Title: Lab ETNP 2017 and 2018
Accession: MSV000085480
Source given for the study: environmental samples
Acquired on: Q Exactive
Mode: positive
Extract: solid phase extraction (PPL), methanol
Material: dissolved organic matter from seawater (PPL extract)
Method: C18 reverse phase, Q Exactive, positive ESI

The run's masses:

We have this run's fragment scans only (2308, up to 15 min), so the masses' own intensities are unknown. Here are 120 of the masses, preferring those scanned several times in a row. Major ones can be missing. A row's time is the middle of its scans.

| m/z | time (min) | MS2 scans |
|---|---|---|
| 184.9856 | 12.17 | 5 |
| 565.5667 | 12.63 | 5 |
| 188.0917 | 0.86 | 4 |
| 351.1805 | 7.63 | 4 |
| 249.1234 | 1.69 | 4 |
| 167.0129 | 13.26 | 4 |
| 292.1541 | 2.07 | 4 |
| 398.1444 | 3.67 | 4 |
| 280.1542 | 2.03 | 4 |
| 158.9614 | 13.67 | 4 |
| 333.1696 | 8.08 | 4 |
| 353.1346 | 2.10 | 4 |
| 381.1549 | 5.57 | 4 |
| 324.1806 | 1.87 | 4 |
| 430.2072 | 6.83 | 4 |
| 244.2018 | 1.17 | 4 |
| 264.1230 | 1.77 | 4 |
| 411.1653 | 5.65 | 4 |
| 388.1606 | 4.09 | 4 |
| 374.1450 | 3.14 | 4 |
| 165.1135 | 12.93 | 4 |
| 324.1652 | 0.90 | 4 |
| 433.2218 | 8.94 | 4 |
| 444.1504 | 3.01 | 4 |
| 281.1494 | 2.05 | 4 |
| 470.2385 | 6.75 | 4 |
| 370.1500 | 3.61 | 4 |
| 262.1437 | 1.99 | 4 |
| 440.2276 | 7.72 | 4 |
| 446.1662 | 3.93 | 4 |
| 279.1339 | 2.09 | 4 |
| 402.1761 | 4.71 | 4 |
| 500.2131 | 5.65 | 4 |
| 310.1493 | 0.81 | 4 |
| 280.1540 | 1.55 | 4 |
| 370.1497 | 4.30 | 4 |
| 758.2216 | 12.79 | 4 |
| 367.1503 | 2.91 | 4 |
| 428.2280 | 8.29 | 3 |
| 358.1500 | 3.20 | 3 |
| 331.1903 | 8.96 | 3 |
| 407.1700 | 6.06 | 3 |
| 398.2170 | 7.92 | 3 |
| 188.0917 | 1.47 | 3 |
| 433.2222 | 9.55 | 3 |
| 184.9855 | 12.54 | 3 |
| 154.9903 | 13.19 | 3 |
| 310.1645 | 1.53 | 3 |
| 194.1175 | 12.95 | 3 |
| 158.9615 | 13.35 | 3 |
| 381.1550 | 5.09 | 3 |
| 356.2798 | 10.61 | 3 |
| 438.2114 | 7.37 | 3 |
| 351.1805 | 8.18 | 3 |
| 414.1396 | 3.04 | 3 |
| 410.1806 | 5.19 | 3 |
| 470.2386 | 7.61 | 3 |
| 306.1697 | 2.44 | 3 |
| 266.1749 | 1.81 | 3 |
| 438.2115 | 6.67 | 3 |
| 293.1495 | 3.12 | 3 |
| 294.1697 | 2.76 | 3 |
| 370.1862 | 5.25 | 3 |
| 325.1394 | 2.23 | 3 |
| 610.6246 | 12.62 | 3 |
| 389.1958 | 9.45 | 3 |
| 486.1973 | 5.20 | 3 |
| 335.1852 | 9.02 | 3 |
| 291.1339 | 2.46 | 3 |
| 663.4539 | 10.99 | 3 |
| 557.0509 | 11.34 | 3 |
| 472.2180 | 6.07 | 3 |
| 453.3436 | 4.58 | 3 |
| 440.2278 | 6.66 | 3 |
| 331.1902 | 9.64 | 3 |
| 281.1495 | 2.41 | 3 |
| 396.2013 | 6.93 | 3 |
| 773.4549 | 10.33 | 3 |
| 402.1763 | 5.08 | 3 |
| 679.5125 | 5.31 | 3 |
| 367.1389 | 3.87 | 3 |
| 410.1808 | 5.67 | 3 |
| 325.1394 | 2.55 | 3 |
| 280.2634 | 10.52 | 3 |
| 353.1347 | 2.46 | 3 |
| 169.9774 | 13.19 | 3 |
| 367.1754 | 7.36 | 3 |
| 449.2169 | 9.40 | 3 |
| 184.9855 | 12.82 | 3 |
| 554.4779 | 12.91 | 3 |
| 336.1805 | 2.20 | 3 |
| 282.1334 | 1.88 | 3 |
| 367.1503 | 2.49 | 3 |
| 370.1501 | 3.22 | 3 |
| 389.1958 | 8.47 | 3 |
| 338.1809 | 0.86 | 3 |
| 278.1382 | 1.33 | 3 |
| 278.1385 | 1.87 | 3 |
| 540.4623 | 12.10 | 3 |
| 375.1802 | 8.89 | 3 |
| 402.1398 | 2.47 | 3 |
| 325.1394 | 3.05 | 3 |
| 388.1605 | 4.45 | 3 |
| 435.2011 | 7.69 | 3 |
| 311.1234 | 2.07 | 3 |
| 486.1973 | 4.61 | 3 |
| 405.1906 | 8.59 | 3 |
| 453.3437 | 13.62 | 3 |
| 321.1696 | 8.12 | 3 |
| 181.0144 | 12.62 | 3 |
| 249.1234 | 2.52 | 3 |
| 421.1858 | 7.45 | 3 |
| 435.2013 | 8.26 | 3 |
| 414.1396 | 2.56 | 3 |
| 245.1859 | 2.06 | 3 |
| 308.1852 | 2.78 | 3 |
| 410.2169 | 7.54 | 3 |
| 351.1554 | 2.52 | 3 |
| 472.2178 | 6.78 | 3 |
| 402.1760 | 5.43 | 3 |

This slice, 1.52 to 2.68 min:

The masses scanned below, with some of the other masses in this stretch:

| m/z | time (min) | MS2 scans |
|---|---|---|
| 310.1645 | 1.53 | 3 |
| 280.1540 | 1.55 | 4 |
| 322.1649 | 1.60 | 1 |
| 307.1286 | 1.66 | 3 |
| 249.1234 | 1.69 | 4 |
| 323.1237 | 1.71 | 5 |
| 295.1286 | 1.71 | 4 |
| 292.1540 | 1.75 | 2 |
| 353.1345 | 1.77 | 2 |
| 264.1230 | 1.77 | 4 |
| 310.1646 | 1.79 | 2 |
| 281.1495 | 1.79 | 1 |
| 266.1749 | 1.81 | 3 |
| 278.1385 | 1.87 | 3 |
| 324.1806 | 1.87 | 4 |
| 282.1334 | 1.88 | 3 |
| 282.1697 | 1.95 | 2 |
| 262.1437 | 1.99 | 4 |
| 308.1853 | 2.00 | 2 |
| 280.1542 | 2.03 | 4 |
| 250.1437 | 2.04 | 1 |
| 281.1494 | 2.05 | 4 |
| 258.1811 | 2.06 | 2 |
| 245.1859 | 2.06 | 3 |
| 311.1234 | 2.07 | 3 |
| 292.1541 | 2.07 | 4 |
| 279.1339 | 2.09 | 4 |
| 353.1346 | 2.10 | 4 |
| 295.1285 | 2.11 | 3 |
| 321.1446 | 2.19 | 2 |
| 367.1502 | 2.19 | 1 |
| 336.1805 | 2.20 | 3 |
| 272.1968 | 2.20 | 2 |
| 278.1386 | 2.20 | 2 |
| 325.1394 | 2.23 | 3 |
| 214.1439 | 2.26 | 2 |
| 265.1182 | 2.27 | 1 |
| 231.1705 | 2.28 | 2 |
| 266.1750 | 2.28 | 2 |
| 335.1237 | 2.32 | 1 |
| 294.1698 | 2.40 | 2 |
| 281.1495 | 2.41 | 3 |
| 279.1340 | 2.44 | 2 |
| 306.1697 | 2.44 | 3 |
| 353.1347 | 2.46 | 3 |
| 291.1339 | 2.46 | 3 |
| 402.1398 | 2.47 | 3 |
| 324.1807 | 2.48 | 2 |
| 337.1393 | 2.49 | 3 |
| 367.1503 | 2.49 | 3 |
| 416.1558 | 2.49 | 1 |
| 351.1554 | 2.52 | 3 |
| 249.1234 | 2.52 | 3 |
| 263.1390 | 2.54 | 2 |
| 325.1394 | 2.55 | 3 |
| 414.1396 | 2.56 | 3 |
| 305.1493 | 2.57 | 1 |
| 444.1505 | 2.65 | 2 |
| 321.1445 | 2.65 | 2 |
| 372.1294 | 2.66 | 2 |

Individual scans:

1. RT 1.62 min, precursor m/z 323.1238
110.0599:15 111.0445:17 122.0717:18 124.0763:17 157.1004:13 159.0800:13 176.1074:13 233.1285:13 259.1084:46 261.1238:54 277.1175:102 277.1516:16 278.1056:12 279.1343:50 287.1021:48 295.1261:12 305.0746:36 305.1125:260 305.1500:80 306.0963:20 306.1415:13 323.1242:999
Ion formula C15H19N2O6+; adduct and structure open. Confidence 0.99.
Fragment ions:
  110.0599 = C6H8NO+
  111.0445 = C6H7O2+
  124.0763 = C7H10NO+
  157.1004 = C12H13+
  159.0800 = C11H11O+
  176.1074 = C11H14NO+
  233.1285 = C13H17N2O2+
  259.1084 = C14H15N2O3+
  261.1238 = C14H17N2O3+
  277.1175 = C14H17N2O4+
  279.1343 = C14H19N2O4+
  287.1021 = C15H15N2O4+
  305.1125 = C15H17N2O5+
  306.0963 = C15H16NO6+
  323.1242 = precursor

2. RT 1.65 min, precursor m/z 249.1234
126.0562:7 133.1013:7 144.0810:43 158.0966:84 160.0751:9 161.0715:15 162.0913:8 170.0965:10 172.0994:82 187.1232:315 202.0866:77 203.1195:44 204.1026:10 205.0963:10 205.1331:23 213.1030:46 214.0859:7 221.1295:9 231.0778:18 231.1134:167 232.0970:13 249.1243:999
Ion formula C13H17N2O3+; adduct and structure open. Confidence 1.00.
Fragment ions:
  144.0810 = C10H10N+
  158.0966 = C11H12N+
  161.0715 = C9H9N2O+
  172.0994 = C11H12N2+•
  187.1232 = C12H15N2+
  202.0866 = C12H12NO2+
  205.1331 = C12H17N2O+
  213.1030 = C13H13N2O+
  231.1134 = C13H15N2O2+
  232.0970 = C13H14NO3+
  249.1243 = precursor

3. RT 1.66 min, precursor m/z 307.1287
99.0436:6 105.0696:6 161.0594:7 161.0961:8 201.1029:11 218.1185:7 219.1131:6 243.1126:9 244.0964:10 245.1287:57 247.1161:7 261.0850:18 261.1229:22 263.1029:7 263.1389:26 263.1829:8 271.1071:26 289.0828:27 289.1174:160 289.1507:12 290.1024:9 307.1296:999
Ion formula C15H19N2O5+; adduct and structure open. Confidence 1.00.
Fragment ions:
  161.0594 = C10H9O2+
  161.0961 = C11H13O+
  201.1029 = C12H13N2O+
  218.1185 = C13H16NO2+
  243.1126 = C14H15N2O2+
  244.0964 = C14H14NO3+
  245.1287 = C14H17N2O2+
  261.1229 = C14H17N2O3+
  263.1029 = C13H15N2O4+
  263.1389 = C14H19N2O3+
  271.1071 = C15H15N2O3+
  289.1174 = C15H17N2O4+
  290.1024 = C15H16NO5+
  307.1296 = precursor

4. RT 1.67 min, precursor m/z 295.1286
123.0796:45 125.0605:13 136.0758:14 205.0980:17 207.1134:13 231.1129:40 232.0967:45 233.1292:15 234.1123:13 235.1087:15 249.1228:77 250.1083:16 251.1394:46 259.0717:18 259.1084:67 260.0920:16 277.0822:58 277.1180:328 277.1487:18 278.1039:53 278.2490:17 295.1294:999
Ion formula C14H19N2O5+; adduct and structure open. Confidence 1.00.
Fragment ions:
  123.0796 = C8H11O+
  136.0758 = C8H10NO+
  205.0980 = C11H13N2O2+
  231.1129 = C13H15N2O2+
  232.0967 = C13H14NO3+
  233.1292 = C13H17N2O2+
  235.1087 = C12H15N2O3+
  249.1228 = C13H17N2O3+
  250.1083 = C13H16NO4+
  251.1394 = C13H19N2O3+
  259.1084 = C14H15N2O3+
  260.0920 = C14H14NO4+
  277.1180 = C14H17N2O4+
  295.1294 = precursor

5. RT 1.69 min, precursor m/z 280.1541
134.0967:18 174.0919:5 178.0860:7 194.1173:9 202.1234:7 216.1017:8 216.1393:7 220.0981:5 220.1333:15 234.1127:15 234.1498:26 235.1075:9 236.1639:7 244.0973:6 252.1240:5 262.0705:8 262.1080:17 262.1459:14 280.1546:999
Ion formula C15H22NO4+; adduct and structure open. Confidence 0.99.
Fragment ions:
  134.0967 = C9H12N+
  174.0919 = C11H12NO+
  178.0860 = C10H12NO2+
  194.1173 = C11H16NO2+
  202.1234 = C13H16NO+
  216.1017 = C13H14NO2+
  216.1393 = C14H18NO+
  220.1333 = C13H18NO2+
  234.1127 = C13H16NO3+
  234.1498 = C14H20NO2+
  236.1639 = C14H22NO2+
  252.1240 = C13H18NO4+
  280.1546 = precursor

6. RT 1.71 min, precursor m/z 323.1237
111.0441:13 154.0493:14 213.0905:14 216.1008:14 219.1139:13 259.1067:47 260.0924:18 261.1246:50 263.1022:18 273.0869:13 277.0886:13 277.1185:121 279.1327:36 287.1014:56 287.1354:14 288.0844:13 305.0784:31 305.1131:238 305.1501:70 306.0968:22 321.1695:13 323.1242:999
Ion formula C15H19N2O6+; adduct and structure open. Confidence 1.00.
Fragment ions:
  111.0441 = C6H7O2+
  154.0493 = C7H8NO3+
  213.0905 = C14H13O2+
  259.1067 = C14H15N2O3+
  260.0924 = C14H14NO4+
  261.1246 = C14H17N2O3+
  263.1022 = C13H15N2O4+
  273.0869 = C14H13N2O4+
  277.1185 = C14H17N2O4+
  287.1014 = C15H15N2O4+
  305.1131 = C15H17N2O5+
  306.0968 = C15H16NO6+
  323.1242 = precursor

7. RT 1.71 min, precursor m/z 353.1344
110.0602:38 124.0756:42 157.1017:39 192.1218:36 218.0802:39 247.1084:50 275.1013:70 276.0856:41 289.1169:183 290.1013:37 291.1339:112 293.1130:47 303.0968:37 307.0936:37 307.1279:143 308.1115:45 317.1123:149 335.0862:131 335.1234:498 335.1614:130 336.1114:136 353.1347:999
Ion formula probably C16H21N2O7+. Confidence 0.60.
Fragment ions:
  110.0602 = C6H8NO+
  124.0756 = C7H10NO+
  157.1017 = C12H13+
  247.1084 = C13H15N2O3+
  276.0856 = C14H14NO5+
  289.1169 = C12H19NO7+•
  290.1013 = C15H16NO5+
  291.1339 = C15H19N2O4+
  293.1130 = C14H17N2O5+
  303.0968 = C15H15N2O5+
  307.0936 = C14H15N2O6+
  307.1279 = C15H19N2O5+
  317.1123 = C16H17N2O5+
  335.1234 = C16H19N2O6+
  353.1347 = precursor

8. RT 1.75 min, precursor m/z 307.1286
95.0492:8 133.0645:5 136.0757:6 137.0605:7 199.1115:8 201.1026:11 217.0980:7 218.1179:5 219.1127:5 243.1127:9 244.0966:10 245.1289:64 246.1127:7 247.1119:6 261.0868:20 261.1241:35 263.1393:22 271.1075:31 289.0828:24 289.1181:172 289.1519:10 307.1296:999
Ion formula C15H19N2O5+; adduct and structure open. Confidence 0.99.
Fragment ions:
  95.0492 = C6H7O+
  137.0605 = C8H9O2+
  199.1115 = C14H15O+
  201.1026 = C12H13N2O+
  217.0980 = C12H13N2O2+
  243.1127 = C14H15N2O2+
  244.0966 = C14H14NO3+
  245.1289 = C14H17N2O2+
  261.0868 = C13H13N2O4+
  261.1241 = C14H17N2O3+
  263.1393 = C14H19N2O3+
  271.1075 = C15H15N2O3+
  289.1181 = C15H17N2O4+
  307.1296 = precursor

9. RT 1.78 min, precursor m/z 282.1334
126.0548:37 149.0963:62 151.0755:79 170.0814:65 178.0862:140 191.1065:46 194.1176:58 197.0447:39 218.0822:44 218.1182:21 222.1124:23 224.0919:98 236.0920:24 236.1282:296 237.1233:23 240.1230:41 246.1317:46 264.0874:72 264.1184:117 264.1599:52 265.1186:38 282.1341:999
C14H20NO5+; most likely C14H19NO5 as [M+H]+. No structure assigned. Confidence 0.91.
Possible structures for C14H19NO5 [M+H]+ (probability):
  CC(=O)C=CC=C(C)C1CNC(C(=O)O)C1CC(=O)O (in silico) (22%)
  not listed (78%)
Fragment ions:
  126.0548 = C6H8NO2+
  149.0963 = C10H13O+
  151.0755 = C9H11O2+
  170.0814 = C8H12NO3+
  178.0862 = C10H12NO2+
  191.1065 = C12H15O2+
  194.1176 = C11H16NO2+
  197.0447 = C9H9O5+
  218.0822 = C12H12NO3+
  218.1182 = C13H16NO2+
  222.1124 = C12H16NO3+
  224.0919 = C11H14NO4+
  236.0920 = C12H14NO4+
  236.1282 = C13H18NO3+
  240.1230 = C12H18NO4+
  282.1341 = precursor

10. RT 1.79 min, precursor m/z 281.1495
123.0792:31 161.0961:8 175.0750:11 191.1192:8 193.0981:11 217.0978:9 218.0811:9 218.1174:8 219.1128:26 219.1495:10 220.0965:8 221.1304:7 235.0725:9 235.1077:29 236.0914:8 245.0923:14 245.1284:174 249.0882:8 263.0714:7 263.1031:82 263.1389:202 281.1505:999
Ion formula C14H21N2O4+; adduct and structure open. Confidence 0.99.
Possible structures for C14H20N2O4 [M+H]+ (probability):
  NCCCC(NC(Cc1ccccc1)C(=O)O)C(=O)O (15%)
  2,5-bis(propylamino)terephthalic acid, CCCNc1cc(C(=O)O)c(NCCC)cc1C(=O)O (9%)
  not listed (76%)
Fragment ions:
  161.0961 = C11H13O+
  175.0750 = C11H11O2+
  193.0981 = C10H13N2O2+
  217.0978 = C12H13N2O2+
  218.0811 = C12H12NO3+
  219.1128 = C12H15N2O2+
  219.1495 = C13H19N2O+
  220.0965 = C12H14NO3+
  235.1077 = C12H15N2O3+
  236.0914 = C12H14NO4+
  245.1284 = C14H17N2O2+
  263.1389 = C14H19N2O3+
  281.1505 = precursor

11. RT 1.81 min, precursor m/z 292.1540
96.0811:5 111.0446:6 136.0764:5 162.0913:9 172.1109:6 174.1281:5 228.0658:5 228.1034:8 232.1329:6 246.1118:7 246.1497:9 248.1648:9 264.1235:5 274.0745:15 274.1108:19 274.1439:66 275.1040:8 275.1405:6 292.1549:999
Ion formula probably C16H22NO4+. Confidence 0.59.
Fragment ions:
  96.0811 = C6H10N+
  111.0446 = C6H7O2+
  136.0764 = C8H10NO+
  162.0913 = C10H12NO+
  174.1281 = C12H16N+
  232.1329 = C14H18NO2+
  246.1118 = C14H16NO3+
  246.1497 = C15H20NO2+
  248.1648 = C15H22NO2+
  264.1235 = C14H18NO4+
  274.1439 = C16H20NO3+
  292.1549 = precursor

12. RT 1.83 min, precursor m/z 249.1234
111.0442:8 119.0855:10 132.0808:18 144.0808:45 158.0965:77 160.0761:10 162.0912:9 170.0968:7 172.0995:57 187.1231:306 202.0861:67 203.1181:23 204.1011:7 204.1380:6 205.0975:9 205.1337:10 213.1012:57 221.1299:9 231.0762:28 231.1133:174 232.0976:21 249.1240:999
Ion formula C13H17N2O3+; adduct and structure open. Confidence 1.00.
Fragment ions:
  132.0808 = C9H10N+
  144.0808 = C10H10N+
  158.0965 = C11H12N+
  172.0995 = C11H12N2+•
  187.1231 = C12H15N2+
  202.0861 = C12H12NO2+
  203.1181 = C12H15N2O+
  231.1133 = C13H15N2O2+
  232.0976 = C13H14NO3+
  249.1240 = precursor

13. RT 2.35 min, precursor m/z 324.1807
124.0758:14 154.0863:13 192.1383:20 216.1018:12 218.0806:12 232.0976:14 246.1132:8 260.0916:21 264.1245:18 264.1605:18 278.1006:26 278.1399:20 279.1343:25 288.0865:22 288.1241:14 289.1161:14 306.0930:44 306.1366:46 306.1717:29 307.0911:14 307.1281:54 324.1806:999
Ion formula C17H26NO5+; adduct and structure open. This ion alone may not settle the call.

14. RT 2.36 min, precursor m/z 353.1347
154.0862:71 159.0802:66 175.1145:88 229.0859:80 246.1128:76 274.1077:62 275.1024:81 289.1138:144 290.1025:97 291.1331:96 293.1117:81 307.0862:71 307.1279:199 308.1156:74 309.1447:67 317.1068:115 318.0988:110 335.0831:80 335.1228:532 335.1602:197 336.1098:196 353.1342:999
Ion formula probably C16H21N2O7+. Confidence 0.60.
Fragment ions:
  154.0862 = C8H12NO2+
  159.0802 = C11H11O+
  229.0859 = C14H13O3+
  246.1128 = C14H16NO3+
  274.1077 = C15H16NO4+
  275.1024 = C14H15N2O4+
  290.1025 = C15H16NO5+
  291.1331 = C15H19N2O4+
  307.1279 = C15H19N2O5+
  309.1447 = C15H21N2O5+
  335.1228 = C16H19N2O6+
  353.1342 = precursor

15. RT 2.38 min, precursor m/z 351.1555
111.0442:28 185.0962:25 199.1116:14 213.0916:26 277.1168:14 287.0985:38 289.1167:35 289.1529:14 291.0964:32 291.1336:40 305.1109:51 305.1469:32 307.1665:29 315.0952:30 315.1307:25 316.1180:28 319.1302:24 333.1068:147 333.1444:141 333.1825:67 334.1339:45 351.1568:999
Ion formula probably C17H23N2O6+.

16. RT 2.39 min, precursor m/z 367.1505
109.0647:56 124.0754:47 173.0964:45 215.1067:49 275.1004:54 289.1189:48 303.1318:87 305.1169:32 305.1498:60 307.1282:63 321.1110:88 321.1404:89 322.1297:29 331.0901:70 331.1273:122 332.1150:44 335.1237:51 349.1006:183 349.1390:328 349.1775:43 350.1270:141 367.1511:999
Ion formula probably C17H23N2O7+. This scan alone may not settle the call. Confidence 0.77.
Fragment ions:
  109.0647 = C7H9O+
  124.0754 = C7H10NO+
  173.0964 = C12H13O+
  215.1067 = C14H15O2+
  275.1004 = C11H17NO7+•
  289.1189 = C15H17N2O4+
  303.1318 = C13H21NO7+•
  305.1498 = C16H21N2O4+
  307.1282 = C15H19N2O5+
  322.1297 = C16H20NO6+
  335.1237 = C16H19N2O6+
  349.1390 = C17H21N2O6+
  367.1511 = precursor

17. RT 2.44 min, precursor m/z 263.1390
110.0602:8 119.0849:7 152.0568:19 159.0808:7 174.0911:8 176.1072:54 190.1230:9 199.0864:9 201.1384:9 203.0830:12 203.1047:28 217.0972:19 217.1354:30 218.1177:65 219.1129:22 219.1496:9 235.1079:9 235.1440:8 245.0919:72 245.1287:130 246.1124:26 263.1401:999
Ion formula probably C14H19N2O3+. Confidence 0.61.
Fragment ions:
  110.0602 = C6H8NO+
  119.0849 = C9H11+
  159.0808 = C11H11O+
  174.0911 = C11H12NO+
  176.1072 = C11H14NO+
  190.1230 = C12H16NO+
  199.0864 = C12H11N2O+
  201.1384 = C13H17N2+
  217.0972 = C12H13N2O2+
  218.1177 = C13H16NO2+
  219.1129 = C12H15N2O2+
  219.1496 = C13H19N2O+
  235.1079 = C12H15N2O3+
  235.1440 = C13H19N2O2+
  245.1287 = C14H17N2O2+
  246.1124 = C14H16NO3+
  263.1401 = precursor

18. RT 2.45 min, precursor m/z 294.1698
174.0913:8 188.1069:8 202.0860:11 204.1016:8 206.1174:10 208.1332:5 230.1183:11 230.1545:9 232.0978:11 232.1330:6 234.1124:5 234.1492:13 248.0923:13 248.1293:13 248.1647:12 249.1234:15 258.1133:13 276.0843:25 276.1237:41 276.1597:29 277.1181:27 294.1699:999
Ion formula probably C16H24NO4+. Confidence 0.66.
Fragment ions:
  174.0913 = C11H12NO+
  188.1069 = C12H14NO+
  204.1016 = C12H14NO2+
  206.1174 = C12H16NO2+
  208.1332 = C12H18NO2+
  230.1183 = C14H16NO2+
  230.1545 = C15H20NO+
  232.0978 = C13H14NO3+
  232.1330 = C14H18NO2+
  234.1124 = C13H16NO3+
  234.1492 = C14H20NO2+
  248.1293 = C14H18NO3+
  248.1647 = C15H22NO2+
  276.1597 = C16H22NO3+
  294.1699 = precursor

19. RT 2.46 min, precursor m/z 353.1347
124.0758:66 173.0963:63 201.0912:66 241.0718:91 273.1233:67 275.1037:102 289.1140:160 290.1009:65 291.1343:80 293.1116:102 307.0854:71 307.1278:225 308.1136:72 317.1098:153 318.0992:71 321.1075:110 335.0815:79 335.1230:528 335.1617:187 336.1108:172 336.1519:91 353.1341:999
Ion formula probably C16H21N2O7+. Confidence 0.60.
Fragment ions:
  124.0758 = C7H10NO+
  173.0963 = C12H13O+
  201.0912 = C13H13O2+
  273.1233 = C15H17N2O3+
  275.1037 = C14H15N2O4+
  291.1343 = C15H19N2O4+
  307.1278 = C15H19N2O5+
  308.1136 = C15H18NO6+
  321.1075 = C15H17N2O6+
  335.1230 = C16H19N2O6+
  353.1341 = precursor

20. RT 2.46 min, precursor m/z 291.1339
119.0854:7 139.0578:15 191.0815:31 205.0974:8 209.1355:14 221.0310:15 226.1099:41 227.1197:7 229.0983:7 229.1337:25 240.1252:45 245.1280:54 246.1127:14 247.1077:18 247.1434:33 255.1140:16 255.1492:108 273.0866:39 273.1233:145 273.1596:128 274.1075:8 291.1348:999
Ion formula probably C15H19N2O4+.

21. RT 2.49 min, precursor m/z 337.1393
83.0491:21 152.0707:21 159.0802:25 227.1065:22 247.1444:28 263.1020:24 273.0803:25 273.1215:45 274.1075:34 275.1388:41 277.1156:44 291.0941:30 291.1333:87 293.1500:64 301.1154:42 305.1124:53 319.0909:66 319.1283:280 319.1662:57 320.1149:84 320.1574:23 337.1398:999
Ion formula probably C16H21N2O6+. Confidence 0.85.
Fragment ions:
  83.0491 = C5H7O+
  152.0707 = C8H10NO2+
  159.0802 = C11H11O+
  227.1065 = C15H15O2+
  247.1444 = C14H19N2O2+
  263.1020 = C13H15N2O4+
  273.1215 = C12H19NO6+•
  274.1075 = C15H16NO4+
  275.1388 = C15H19N2O3+
  291.1333 = C15H19N2O4+
  293.1500 = C15H21N2O4+
  305.1124 = C15H17N2O5+
  319.1283 = C16H19N2O5+
  337.1398 = precursor

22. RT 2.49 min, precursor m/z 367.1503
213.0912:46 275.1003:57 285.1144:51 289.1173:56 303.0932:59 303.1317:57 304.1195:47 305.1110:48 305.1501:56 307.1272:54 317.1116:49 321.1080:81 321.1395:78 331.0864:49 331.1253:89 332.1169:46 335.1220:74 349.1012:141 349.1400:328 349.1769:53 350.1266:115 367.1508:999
Ion formula probably C17H23N2O7+. This ion alone may not settle the call.

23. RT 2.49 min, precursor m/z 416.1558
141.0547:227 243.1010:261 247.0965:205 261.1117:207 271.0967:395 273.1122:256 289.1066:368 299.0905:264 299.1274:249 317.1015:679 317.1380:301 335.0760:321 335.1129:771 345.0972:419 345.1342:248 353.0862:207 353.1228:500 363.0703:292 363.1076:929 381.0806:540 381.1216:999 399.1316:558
C18H26NO10+; most likely C18H22O10 as [M+NH4]+. No structure assigned. Confidence 0.97.
Fragment ions:
  141.0547 = C7H9O3+
  243.1010 = C15H15O3+
  247.0965 = C14H15O4+
  261.1117 = C15H17O4+
  271.0967 = C16H15O4+
  273.1122 = C16H17O4+
  289.1066 = C16H17O5+
  299.0905 = C17H15O5+
  317.1015 = C17H17O6+
  335.0760 = C16H15O8+
  335.1129 = C17H19O7+
  345.0972 = C18H17O7+
  353.0862 = C16H17O9+
  353.1228 = C17H21O8+
  363.1076 = C18H19O8+

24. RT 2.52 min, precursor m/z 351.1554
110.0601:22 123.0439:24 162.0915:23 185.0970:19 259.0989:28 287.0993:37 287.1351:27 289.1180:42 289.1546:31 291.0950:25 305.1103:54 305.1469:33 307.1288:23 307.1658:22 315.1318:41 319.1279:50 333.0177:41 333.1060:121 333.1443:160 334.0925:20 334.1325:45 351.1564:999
Ion formula probably C17H23N2O6+.

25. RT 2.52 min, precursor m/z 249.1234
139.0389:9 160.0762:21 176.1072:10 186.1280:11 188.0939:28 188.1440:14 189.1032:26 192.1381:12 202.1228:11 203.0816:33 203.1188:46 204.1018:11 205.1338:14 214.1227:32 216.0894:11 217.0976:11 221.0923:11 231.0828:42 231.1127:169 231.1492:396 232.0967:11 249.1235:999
Ion formula C13H17N2O3+; adduct and structure open.

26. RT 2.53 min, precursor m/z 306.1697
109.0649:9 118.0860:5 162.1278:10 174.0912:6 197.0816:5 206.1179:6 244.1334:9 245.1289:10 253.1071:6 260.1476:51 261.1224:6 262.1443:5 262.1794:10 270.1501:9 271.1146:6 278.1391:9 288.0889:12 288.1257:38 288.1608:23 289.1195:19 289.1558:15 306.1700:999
Ion formula C17H24NO4+; adduct and structure open. This scan alone may not settle the call.

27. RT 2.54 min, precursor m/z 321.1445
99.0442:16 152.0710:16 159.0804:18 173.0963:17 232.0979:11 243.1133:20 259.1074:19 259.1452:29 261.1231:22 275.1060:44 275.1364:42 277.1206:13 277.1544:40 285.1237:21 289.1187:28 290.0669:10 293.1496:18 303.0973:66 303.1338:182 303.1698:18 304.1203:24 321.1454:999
Ion formula C16H21N2O5+; adduct and structure open. This scan alone may not settle the call. Confidence 0.94.
Fragment ions:
  99.0442 = C5H7O2+
  152.0710 = C8H10NO2+
  159.0804 = C11H11O+
  173.0963 = C12H13O+
  232.0979 = C13H14NO3+
  243.1133 = C14H15N2O2+
  259.1074 = C14H15N2O3+
  259.1452 = C15H19N2O2+
  261.1231 = C14H17N2O3+
  277.1544 = C15H21N2O3+
  285.1237 = C16H17N2O3+
  289.1187 = C15H17N2O4+
  293.1496 = C15H21N2O4+
  303.1338 = C16H19N2O4+
  321.1454 = precursor

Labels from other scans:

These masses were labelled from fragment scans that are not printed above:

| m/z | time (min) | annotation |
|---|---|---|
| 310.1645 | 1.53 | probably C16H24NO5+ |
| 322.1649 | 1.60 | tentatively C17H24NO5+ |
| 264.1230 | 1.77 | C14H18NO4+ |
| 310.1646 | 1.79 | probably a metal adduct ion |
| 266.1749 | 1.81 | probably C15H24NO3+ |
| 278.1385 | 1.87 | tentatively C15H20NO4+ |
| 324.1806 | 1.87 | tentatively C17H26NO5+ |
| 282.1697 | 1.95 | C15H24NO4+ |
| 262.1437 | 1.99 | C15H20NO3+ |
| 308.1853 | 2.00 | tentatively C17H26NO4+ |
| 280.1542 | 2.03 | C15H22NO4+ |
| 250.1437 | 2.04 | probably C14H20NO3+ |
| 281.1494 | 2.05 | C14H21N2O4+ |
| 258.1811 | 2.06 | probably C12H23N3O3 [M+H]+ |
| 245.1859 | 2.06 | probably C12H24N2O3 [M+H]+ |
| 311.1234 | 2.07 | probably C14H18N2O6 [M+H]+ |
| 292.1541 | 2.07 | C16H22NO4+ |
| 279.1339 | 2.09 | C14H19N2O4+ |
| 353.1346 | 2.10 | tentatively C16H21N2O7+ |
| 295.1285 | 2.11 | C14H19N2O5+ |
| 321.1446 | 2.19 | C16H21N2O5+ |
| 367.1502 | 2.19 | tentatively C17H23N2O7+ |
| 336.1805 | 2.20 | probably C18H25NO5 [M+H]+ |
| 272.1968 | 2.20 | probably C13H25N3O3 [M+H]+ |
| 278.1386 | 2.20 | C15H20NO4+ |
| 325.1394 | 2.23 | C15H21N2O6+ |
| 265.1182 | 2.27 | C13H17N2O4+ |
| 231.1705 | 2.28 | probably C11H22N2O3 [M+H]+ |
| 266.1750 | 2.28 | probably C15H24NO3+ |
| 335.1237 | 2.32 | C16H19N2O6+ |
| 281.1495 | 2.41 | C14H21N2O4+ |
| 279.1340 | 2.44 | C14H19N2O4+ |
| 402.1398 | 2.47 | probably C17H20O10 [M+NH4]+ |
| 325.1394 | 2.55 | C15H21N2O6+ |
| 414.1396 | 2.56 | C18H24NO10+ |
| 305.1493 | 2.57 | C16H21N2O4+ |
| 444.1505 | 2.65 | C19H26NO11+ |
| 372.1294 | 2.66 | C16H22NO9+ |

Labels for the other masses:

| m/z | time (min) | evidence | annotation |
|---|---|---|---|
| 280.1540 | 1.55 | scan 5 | C15H22NO4+ |
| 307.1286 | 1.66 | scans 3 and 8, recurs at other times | C15H19N2O5+ (perhaps background, or a peak's tail) |
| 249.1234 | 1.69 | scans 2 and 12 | C13H17N2O3+ |
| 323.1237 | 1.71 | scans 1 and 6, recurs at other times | C15H19N2O6+ (perhaps background, or a peak's tail) |
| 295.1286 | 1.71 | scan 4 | C14H19N2O5+ |
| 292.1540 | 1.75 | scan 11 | tentatively C16H22NO4+ |
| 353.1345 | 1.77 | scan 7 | tentatively C16H21N2O7+ |
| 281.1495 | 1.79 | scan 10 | C14H21N2O4+ |
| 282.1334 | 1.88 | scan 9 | probably C14H19NO5 [M+H]+ |
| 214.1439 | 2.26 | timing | probably [M+H-NH3]+ of the molecule that gives 231.1705 (C11H22N2O3) |
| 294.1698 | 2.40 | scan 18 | tentatively C16H24NO4+ |
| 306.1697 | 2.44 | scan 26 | probably C17H24NO4+ |
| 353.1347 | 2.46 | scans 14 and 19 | tentatively C16H21N2O7+ |
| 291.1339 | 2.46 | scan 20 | tentatively C15H19N2O4+ |
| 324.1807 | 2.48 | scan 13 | probably C17H26NO5+ |
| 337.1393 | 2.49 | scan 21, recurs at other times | tentatively C16H21N2O6+ (perhaps background, or a peak's tail) |
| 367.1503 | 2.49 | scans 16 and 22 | tentatively C17H23N2O7+ |
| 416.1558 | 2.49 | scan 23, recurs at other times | probably C18H22O10 [M+NH4]+ (perhaps background, or a peak's tail) |
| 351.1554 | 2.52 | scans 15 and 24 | tentatively C17H23N2O6+ |
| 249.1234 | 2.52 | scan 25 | probably C13H17N2O3+ |
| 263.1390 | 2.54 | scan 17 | tentatively C14H19N2O3+ |
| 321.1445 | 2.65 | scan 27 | probably C16H21N2O5+ |

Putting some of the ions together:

- At 2.28 min, 2 masses probably come from one molecule, C11H22N2O3: 231.1705 [M+H]+ and 214.1439 [M+H-NH3]+.